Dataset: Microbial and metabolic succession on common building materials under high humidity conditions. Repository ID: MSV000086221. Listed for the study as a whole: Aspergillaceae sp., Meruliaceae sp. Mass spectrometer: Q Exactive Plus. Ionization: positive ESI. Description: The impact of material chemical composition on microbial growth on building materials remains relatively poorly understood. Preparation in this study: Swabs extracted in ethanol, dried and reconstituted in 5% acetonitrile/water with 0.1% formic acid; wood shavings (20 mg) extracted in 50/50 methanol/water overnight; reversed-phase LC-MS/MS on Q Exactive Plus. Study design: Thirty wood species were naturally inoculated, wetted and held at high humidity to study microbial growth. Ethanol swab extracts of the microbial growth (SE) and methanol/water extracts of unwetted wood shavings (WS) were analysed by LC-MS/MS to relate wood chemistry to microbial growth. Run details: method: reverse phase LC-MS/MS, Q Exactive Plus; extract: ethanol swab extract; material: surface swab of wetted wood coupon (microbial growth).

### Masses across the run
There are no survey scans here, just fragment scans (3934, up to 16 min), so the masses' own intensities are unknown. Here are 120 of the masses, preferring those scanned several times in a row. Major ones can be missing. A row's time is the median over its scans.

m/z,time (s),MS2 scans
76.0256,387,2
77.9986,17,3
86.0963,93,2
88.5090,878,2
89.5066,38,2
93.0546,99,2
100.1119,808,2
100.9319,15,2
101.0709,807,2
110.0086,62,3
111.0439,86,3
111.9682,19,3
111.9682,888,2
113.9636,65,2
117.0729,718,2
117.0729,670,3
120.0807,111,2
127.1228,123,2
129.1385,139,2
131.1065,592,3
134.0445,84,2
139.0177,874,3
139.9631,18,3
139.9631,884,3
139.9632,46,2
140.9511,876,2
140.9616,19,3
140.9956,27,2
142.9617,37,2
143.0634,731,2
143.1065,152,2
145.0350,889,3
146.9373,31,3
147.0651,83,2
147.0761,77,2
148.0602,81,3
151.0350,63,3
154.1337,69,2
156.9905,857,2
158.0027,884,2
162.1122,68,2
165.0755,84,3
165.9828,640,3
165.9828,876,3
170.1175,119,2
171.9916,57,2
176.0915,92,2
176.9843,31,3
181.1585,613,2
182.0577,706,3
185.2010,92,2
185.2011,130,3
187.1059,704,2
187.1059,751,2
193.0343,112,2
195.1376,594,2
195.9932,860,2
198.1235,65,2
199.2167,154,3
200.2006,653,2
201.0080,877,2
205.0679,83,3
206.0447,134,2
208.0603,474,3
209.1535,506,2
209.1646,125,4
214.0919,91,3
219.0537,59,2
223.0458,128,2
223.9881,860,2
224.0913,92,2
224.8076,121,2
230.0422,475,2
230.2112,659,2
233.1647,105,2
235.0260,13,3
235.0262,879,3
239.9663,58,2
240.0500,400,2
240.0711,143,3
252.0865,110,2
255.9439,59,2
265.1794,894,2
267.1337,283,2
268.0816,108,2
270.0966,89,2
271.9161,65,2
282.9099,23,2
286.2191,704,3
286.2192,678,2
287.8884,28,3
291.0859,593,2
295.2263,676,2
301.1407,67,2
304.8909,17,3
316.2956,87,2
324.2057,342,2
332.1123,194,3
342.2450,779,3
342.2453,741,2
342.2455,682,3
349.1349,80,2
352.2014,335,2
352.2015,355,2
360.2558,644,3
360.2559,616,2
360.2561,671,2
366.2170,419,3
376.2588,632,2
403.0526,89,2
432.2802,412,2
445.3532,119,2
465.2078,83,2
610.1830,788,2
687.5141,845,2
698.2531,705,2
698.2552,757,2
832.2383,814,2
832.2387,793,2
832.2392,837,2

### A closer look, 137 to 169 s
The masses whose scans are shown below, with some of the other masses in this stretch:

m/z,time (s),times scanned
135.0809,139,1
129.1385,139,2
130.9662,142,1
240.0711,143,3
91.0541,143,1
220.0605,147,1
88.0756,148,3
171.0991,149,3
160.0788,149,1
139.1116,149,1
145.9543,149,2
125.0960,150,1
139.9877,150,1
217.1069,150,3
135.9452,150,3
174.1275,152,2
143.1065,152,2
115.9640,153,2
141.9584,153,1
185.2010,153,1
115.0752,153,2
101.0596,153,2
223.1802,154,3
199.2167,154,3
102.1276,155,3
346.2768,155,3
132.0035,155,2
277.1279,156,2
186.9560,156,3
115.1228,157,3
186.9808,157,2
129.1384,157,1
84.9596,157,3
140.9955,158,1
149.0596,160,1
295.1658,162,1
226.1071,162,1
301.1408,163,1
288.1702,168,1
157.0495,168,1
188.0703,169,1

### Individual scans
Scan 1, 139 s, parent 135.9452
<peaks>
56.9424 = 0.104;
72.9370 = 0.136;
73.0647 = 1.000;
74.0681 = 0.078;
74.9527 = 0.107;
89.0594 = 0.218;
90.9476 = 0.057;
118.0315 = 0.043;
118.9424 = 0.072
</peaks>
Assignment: No formula scored well. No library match.

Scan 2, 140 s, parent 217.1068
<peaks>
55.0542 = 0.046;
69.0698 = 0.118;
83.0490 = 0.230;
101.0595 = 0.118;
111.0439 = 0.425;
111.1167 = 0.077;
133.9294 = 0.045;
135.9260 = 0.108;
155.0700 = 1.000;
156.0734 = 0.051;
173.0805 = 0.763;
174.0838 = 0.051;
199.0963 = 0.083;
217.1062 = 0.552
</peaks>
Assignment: Ion formula C10H17O5+; adduct and structure open.
Peak assignments:
  m/z 217.1062 precursor
  m/z 199.0963 C10H15O4+
  m/z 173.0805 C8H13O4+
  m/z 155.0700 C8H11O3+
  m/z 111.1167 C8H15+
  m/z 111.0439 C6H7O2+
  m/z 101.0595 C5H9O2+
  m/z 83.0490 C5H7O+
  m/z 69.0698 C5H9+
  m/z 55.0542 C4H7+

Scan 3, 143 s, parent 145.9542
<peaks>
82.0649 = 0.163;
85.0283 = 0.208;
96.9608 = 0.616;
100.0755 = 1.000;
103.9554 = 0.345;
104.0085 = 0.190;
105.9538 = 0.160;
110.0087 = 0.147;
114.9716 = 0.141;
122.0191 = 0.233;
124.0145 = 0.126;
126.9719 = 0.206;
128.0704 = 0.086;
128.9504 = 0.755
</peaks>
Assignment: Likely inorganic or metal-containing ion.

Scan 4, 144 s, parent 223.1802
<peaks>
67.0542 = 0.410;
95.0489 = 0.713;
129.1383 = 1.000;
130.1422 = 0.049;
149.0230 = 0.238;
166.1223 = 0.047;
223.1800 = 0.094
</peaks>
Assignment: C13H23N2O+; most likely C13H22N2O as [M+H]+. No structure assigned.
Possible structures for C13H22N2O [M+H]+ (probability):
  0.28 Nigragillin, CC=CC=CC(=O)N1CC(C)N(C)CC1C
  0.10 1-(2,4,6-trimethylpiperazin-1-yl)hexa-2,4-dien-1-one, CC=CC=CC(=O)N1C(C)CN(C)CC1C
  0.62 none of these
Peak assignments:
  m/z 223.1800 precursor
  m/z 166.1223 C10H16NO+
  m/z 129.1383 C7H17N2+
  m/z 95.0489 C6H7O+
  m/z 67.0542 C5H7+

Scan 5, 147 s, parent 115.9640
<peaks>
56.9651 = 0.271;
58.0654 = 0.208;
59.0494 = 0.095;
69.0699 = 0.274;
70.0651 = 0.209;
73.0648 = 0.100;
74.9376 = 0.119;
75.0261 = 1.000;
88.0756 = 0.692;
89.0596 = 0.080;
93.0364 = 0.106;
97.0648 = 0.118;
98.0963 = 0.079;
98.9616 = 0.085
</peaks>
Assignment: No formula scored well. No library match.

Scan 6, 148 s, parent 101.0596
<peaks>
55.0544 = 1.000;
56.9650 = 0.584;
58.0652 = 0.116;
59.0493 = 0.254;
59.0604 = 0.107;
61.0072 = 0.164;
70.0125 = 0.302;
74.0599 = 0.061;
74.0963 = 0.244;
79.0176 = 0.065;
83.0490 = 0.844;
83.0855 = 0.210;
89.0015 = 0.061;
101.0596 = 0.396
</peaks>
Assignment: Ion formula C5H9O2+; adduct and structure open. Possibly formed in the source.
Peak assignments:
  m/z 101.0596 precursor
  m/z 83.0490 C5H7O+
  m/z 59.0493 C3H7O+
  m/z 55.0544 C4H7+

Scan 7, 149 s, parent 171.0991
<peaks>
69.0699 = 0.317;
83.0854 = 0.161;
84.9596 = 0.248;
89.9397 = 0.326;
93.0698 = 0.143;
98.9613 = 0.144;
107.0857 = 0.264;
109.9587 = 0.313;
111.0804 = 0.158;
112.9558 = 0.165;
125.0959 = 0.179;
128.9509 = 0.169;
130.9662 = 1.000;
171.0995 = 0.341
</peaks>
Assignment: Ion formula C7H16NaO3+; adduct and structure open. Another ion of the same compound would help confirm this. Much of the strong signal is not assigned to this ion.

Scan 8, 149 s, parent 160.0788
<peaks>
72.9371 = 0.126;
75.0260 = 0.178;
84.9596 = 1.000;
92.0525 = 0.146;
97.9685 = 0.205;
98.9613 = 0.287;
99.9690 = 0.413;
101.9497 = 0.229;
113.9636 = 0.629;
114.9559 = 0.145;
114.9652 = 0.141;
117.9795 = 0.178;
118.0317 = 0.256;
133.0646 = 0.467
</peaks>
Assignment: Mass differences fit C3H6 to 118.0317. No formula scored well. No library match.

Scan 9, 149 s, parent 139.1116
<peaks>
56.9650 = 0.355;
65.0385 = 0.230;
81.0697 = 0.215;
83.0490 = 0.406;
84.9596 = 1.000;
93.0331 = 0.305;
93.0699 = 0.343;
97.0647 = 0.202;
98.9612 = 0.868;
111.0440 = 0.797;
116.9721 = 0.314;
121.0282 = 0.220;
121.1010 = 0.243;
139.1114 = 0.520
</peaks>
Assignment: Ion formula C9H15O+; adduct and structure open. Much of the strong signal is not assigned to this ion.

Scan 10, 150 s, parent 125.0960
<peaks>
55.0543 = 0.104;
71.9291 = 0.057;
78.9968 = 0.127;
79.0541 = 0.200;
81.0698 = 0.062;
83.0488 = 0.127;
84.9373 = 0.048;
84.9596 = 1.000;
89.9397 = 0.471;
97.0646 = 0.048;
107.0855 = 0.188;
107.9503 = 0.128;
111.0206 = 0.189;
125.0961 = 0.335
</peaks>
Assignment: Ion formula C8H13O+; adduct and structure open. Much of the strong signal is not assigned to this ion.

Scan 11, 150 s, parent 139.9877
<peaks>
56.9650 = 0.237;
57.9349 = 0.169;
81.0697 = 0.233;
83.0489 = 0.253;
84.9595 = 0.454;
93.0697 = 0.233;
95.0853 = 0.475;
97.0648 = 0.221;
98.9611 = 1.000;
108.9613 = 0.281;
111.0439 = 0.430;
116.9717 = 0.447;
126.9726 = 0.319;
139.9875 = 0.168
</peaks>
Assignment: Likely inorganic or metal-containing ion. A better scan would help confirm this.

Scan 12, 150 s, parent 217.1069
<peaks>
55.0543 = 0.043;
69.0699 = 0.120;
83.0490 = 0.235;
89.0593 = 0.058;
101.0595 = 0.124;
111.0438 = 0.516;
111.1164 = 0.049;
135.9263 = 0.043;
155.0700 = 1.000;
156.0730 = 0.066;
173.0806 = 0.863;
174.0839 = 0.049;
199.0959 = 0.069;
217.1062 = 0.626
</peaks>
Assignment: Ion formula C10H17O5+; adduct and structure open.
Peak assignments:
  m/z 217.1062 precursor
  m/z 199.0959 C10H15O4+
  m/z 173.0806 C8H13O4+
  m/z 155.0700 C8H11O3+
  m/z 111.1164 C8H15+
  m/z 111.0438 C6H7O2+
  m/z 101.0595 C5H9O2+
  m/z 89.0593 C4H9O2+
  m/z 83.0490 C5H7O+
  m/z 69.0699 C5H9+
  m/z 55.0543 C4H7+

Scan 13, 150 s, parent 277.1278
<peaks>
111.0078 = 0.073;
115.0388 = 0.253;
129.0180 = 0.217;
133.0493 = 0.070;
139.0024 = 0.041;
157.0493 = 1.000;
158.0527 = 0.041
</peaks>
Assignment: C12H20O7, seen as [M+H]+. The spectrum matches Triethyl citrate, C(=O)(CC(O)(CC(=O)OCC)C(=O)OCC)OCC (MSI level 2). Belongs to Organic acids and derivatives > Carboxylic acids and derivatives.
Peak assignments:
  m/z 157.0493 C7H9O4+
  m/z 133.0493 C5H9O4+
  m/z 129.0180 C5H5O4+
  m/z 115.0388 C5H7O3+
  m/z 111.0078 C5H3O3+

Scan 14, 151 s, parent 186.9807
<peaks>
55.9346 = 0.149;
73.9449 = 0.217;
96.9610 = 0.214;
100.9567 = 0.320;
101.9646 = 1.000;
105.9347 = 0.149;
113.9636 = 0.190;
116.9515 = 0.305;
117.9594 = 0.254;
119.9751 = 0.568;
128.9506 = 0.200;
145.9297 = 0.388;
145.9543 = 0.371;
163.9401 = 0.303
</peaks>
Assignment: Likely inorganic or metal-containing ion.

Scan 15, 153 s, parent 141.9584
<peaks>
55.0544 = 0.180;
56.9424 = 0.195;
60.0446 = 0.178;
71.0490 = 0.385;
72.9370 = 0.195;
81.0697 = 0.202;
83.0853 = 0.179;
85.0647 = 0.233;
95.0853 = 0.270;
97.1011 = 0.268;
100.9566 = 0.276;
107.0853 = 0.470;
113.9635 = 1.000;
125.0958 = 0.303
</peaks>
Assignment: Reads as iron adduct ion (FeC3H4NO2+). A better scan would help confirm this.

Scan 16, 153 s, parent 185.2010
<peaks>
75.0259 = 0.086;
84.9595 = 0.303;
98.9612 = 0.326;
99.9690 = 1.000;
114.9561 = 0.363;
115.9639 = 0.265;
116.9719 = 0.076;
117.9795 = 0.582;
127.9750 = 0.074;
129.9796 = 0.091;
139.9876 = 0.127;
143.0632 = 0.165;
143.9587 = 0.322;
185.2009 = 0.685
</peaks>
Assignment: No formula scored well. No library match.

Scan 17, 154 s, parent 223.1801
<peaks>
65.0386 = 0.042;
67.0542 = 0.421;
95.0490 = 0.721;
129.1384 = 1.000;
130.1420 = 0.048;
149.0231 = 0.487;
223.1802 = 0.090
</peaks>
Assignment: C13H23N2O+; most likely C13H22N2O as [M+H]+. No structure assigned.
Possible structures for C13H22N2O [M+H]+ (probability):
  0.28 Nigragillin, CC=CC=CC(=O)N1CC(C)N(C)CC1C
  0.10 1-(2,4,6-trimethylpiperazin-1-yl)hexa-2,4-dien-1-one, CC=CC=CC(=O)N1C(C)CN(C)CC1C
  0.62 none of these
Peak assignments:
  m/z 223.1802 precursor
  m/z 129.1384 C7H17N2+
  m/z 95.0490 C6H7O+
  m/z 67.0542 C5H7+
  m/z 65.0386 C5H5+

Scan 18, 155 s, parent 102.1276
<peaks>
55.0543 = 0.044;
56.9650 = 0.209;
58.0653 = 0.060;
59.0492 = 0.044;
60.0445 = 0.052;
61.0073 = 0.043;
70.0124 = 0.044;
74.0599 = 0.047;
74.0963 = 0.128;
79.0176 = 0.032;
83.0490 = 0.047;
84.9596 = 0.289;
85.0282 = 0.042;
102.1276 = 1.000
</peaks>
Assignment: Ion formula C6H16N+; adduct and structure open.

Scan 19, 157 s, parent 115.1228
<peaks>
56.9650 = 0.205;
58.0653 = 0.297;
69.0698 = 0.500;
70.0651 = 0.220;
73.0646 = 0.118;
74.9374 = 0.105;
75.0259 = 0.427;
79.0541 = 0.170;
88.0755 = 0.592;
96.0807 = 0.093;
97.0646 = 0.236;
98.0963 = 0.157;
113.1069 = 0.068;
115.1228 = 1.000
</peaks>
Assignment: Ion formula C6H15N2+; adduct and structure open.

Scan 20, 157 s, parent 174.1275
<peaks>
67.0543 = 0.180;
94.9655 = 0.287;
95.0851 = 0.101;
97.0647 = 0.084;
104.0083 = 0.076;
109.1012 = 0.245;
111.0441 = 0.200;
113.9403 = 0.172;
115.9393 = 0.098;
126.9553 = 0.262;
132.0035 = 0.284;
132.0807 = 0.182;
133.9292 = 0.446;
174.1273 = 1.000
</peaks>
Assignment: Ion formula C12H16N+; adduct and structure open. A better scan would help confirm this.

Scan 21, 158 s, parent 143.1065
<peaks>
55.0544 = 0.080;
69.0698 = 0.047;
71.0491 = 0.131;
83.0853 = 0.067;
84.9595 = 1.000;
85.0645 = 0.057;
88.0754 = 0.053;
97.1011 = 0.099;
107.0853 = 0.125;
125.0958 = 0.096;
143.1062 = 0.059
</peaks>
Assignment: C8H15O2+; most likely C8H14O2 as [M+H]+. No structure assigned. Much of the strong signal is not assigned to this ion.

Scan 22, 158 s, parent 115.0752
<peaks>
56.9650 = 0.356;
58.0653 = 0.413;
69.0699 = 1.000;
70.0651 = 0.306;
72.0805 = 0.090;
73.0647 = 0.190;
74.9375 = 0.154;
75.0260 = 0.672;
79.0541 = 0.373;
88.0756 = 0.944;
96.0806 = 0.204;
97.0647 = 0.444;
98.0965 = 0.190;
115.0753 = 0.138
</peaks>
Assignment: Mass differences fit H2O to 97.0647, 2 H2O to 79.0541, C2H2O to 73.0647, CH2O2 to 69.0699. Fragments with one fitting formula: 97.0647 C6H9O+, 73.0647 C4H9O+, 70.0651 C4H8N+, 69.0699 C5H9+, 58.0653 C3H8N+. Commonly read as 70.0651 (proline immonium), though other structures fit. No formula scored well. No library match.

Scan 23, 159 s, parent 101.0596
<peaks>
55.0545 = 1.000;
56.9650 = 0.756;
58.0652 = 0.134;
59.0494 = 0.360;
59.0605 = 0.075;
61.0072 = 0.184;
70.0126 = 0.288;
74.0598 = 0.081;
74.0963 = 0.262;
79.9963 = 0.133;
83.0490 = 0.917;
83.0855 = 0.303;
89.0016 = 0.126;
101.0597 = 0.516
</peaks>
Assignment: Ion formula C5H9O2+; adduct and structure open. Possibly formed in the source.
Peak assignments:
  m/z 101.0597 precursor
  m/z 83.0490 C5H7O+
  m/z 59.0494 C3H7O+
  m/z 55.0545 C4H7+

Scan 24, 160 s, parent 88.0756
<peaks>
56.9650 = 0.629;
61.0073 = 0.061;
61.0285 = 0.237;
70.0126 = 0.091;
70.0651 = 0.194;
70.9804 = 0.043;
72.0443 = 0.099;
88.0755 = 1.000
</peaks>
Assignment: C4H10NO+; most likely C4H9NO as [M+H]+. No structure assigned.

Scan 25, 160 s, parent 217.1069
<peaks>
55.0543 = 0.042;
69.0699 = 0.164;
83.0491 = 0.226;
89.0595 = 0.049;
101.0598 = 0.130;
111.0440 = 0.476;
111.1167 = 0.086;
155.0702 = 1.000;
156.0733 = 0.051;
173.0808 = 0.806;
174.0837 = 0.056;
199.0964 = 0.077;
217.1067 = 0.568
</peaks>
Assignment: Ion formula C10H17O5+; adduct and structure open.
Peak assignments:
  m/z 217.1067 precursor
  m/z 199.0964 C10H15O4+
  m/z 173.0808 C8H13O4+
  m/z 155.0702 C8H11O3+
  m/z 111.1167 C8H15+
  m/z 111.0440 C6H7O2+
  m/z 101.0598 C5H9O2+
  m/z 89.0595 C4H9O2+
  m/z 83.0491 C5H7O+
  m/z 69.0699 C5H9+
  m/z 55.0543 C4H7+

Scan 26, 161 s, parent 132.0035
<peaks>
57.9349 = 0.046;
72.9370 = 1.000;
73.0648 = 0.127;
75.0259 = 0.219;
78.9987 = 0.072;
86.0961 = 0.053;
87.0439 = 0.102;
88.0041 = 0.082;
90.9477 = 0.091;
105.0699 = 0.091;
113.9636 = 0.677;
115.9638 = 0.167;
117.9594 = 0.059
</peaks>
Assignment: No formula scored well. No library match.

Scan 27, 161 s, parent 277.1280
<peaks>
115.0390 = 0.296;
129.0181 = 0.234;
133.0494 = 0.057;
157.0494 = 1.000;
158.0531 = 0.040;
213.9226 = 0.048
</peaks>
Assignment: C12H20O7, seen as [M+H]+. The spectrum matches Triethyl citrate, CCOC(=O)CC(O)(CC(=O)OCC)C(=O)OCC (MSI level 2). Class: Organic acids and derivatives > Carboxylic acids and derivatives.
Peak assignments:
  m/z 157.0494 C7H9O4+
  m/z 133.0494 C5H9O4+
  m/z 129.0181 C5H5O4+
  m/z 115.0390 C5H7O3+

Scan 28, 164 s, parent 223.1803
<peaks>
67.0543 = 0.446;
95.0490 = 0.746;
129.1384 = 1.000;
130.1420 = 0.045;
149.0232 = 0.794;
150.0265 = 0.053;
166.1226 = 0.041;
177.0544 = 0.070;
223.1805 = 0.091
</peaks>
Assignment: C13H23N2O+; most likely C13H22N2O as [M+H]+. No structure assigned.
Possible structures for C13H22N2O [M+H]+ (probability):
  0.28 Nigragillin, CC=CC=CC(=O)N1CC(C)N(C)CC1C
  0.10 1-(2,4,6-trimethylpiperazin-1-yl)hexa-2,4-dien-1-one, CC=CC=CC(=O)N1C(C)CN(C)CC1C
  0.62 none of these
Peak assignments:
  m/z 223.1805 precursor
  m/z 166.1226 C10H16NO+
  m/z 129.1384 C7H17N2+
  m/z 95.0490 C6H7O+
  m/z 67.0543 C5H7+

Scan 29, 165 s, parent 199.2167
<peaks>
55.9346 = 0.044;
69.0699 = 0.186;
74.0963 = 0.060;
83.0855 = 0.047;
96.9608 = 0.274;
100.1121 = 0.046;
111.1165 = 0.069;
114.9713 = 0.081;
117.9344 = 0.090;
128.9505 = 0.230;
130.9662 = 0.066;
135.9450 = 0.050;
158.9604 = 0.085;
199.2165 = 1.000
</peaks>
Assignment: C12H27N2+; most likely C12H26N2 as [M+H]+. No structure assigned.

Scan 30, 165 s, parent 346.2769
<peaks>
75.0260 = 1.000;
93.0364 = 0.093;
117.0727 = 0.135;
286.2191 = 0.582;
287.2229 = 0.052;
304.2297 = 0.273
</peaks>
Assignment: Mass differences fit C3H6 to 304.2297. Candidate ion formulas, none certain: C19H40NO2S+ 0.28. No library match.

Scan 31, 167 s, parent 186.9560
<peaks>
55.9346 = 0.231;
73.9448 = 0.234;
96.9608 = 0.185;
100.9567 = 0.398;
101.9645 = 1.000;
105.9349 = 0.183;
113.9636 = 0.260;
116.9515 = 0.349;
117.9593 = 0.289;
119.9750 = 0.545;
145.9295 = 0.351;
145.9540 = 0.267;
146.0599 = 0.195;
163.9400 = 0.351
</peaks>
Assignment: Likely inorganic or metal-containing ion.

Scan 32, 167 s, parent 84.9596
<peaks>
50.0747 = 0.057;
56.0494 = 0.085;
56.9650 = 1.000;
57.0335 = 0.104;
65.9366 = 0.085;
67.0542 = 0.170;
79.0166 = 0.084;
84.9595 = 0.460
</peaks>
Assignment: Mass differences fit CO to 56.9650. No formula scored well. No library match.

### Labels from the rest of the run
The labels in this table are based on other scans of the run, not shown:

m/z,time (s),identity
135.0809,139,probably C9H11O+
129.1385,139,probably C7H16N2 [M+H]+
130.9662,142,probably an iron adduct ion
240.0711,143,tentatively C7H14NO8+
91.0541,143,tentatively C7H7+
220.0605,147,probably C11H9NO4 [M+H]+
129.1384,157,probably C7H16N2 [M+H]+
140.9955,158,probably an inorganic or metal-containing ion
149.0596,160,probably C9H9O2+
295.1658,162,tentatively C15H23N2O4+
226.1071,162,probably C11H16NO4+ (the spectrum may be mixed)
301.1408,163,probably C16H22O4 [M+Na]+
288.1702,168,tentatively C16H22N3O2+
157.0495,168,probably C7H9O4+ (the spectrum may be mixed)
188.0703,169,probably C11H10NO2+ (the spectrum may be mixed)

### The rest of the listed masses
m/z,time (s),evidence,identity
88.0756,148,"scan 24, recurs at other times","probably C4H9NO [M+H]+ (perhaps background, or a peak's tail)"
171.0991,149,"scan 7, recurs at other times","probably C7H16NaO3+ (the spectrum may be mixed) (perhaps background, or a peak's tail)"
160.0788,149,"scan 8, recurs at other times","unknown (perhaps background, or a peak's tail)"
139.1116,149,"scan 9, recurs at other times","probably C9H15O+ (the spectrum may be mixed) (perhaps background, or a peak's tail)"
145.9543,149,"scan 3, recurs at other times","probably an inorganic or metal-containing ion (perhaps background, or a peak's tail)"
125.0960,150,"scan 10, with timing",probably [M+H-H2O]+ of the molecule that gives 143.1065 (C8H14O2)
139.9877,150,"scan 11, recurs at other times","probably an inorganic or metal-containing ion (perhaps background, or a peak's tail)"
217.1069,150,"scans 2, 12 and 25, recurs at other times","C10H17O5+ (perhaps background, or a peak's tail)"
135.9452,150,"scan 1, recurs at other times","unknown (perhaps background, or a peak's tail)"
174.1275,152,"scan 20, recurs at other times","probably C12H16N+ (perhaps background, or a peak's tail)"
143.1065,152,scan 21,probably C8H14O2 [M+H]+ (the spectrum may be mixed)
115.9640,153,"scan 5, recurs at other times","unknown (perhaps background, or a peak's tail)"
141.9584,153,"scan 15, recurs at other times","probably an iron adduct ion (perhaps background, or a peak's tail)"
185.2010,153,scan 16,unknown
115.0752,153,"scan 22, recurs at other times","unknown (perhaps background, or a peak's tail)"
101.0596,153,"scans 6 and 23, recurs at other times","C5H9O2+ (perhaps background, or a peak's tail)"
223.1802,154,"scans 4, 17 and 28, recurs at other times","probably C13H22N2O [M+H]+ (perhaps background, or a peak's tail)"
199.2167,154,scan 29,probably C12H26N2 [M+H]+
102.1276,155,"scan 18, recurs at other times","probably C6H16N+ (perhaps background, or a peak's tail)"
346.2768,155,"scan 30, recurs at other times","unknown (perhaps background, or a peak's tail)"
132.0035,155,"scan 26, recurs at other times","unknown (perhaps background, or a peak's tail)"
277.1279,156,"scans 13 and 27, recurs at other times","putatively Triethyl citrate, C12H20O7 [M+H]+, usually a lab contaminant (perhaps background, or a peak's tail)"
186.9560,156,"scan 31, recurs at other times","probably an inorganic or metal-containing ion (perhaps background, or a peak's tail)"
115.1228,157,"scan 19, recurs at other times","probably C6H15N2+ (perhaps background, or a peak's tail)"
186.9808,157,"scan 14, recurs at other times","probably an inorganic or metal-containing ion (perhaps background, or a peak's tail)"
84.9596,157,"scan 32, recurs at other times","unknown (perhaps background, or a peak's tail)"

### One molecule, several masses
- At 152 s, 2 masses probably come from one molecule, C8H14O2: 143.1065 [M+H]+ and 125.0960 [M+H-H2O]+.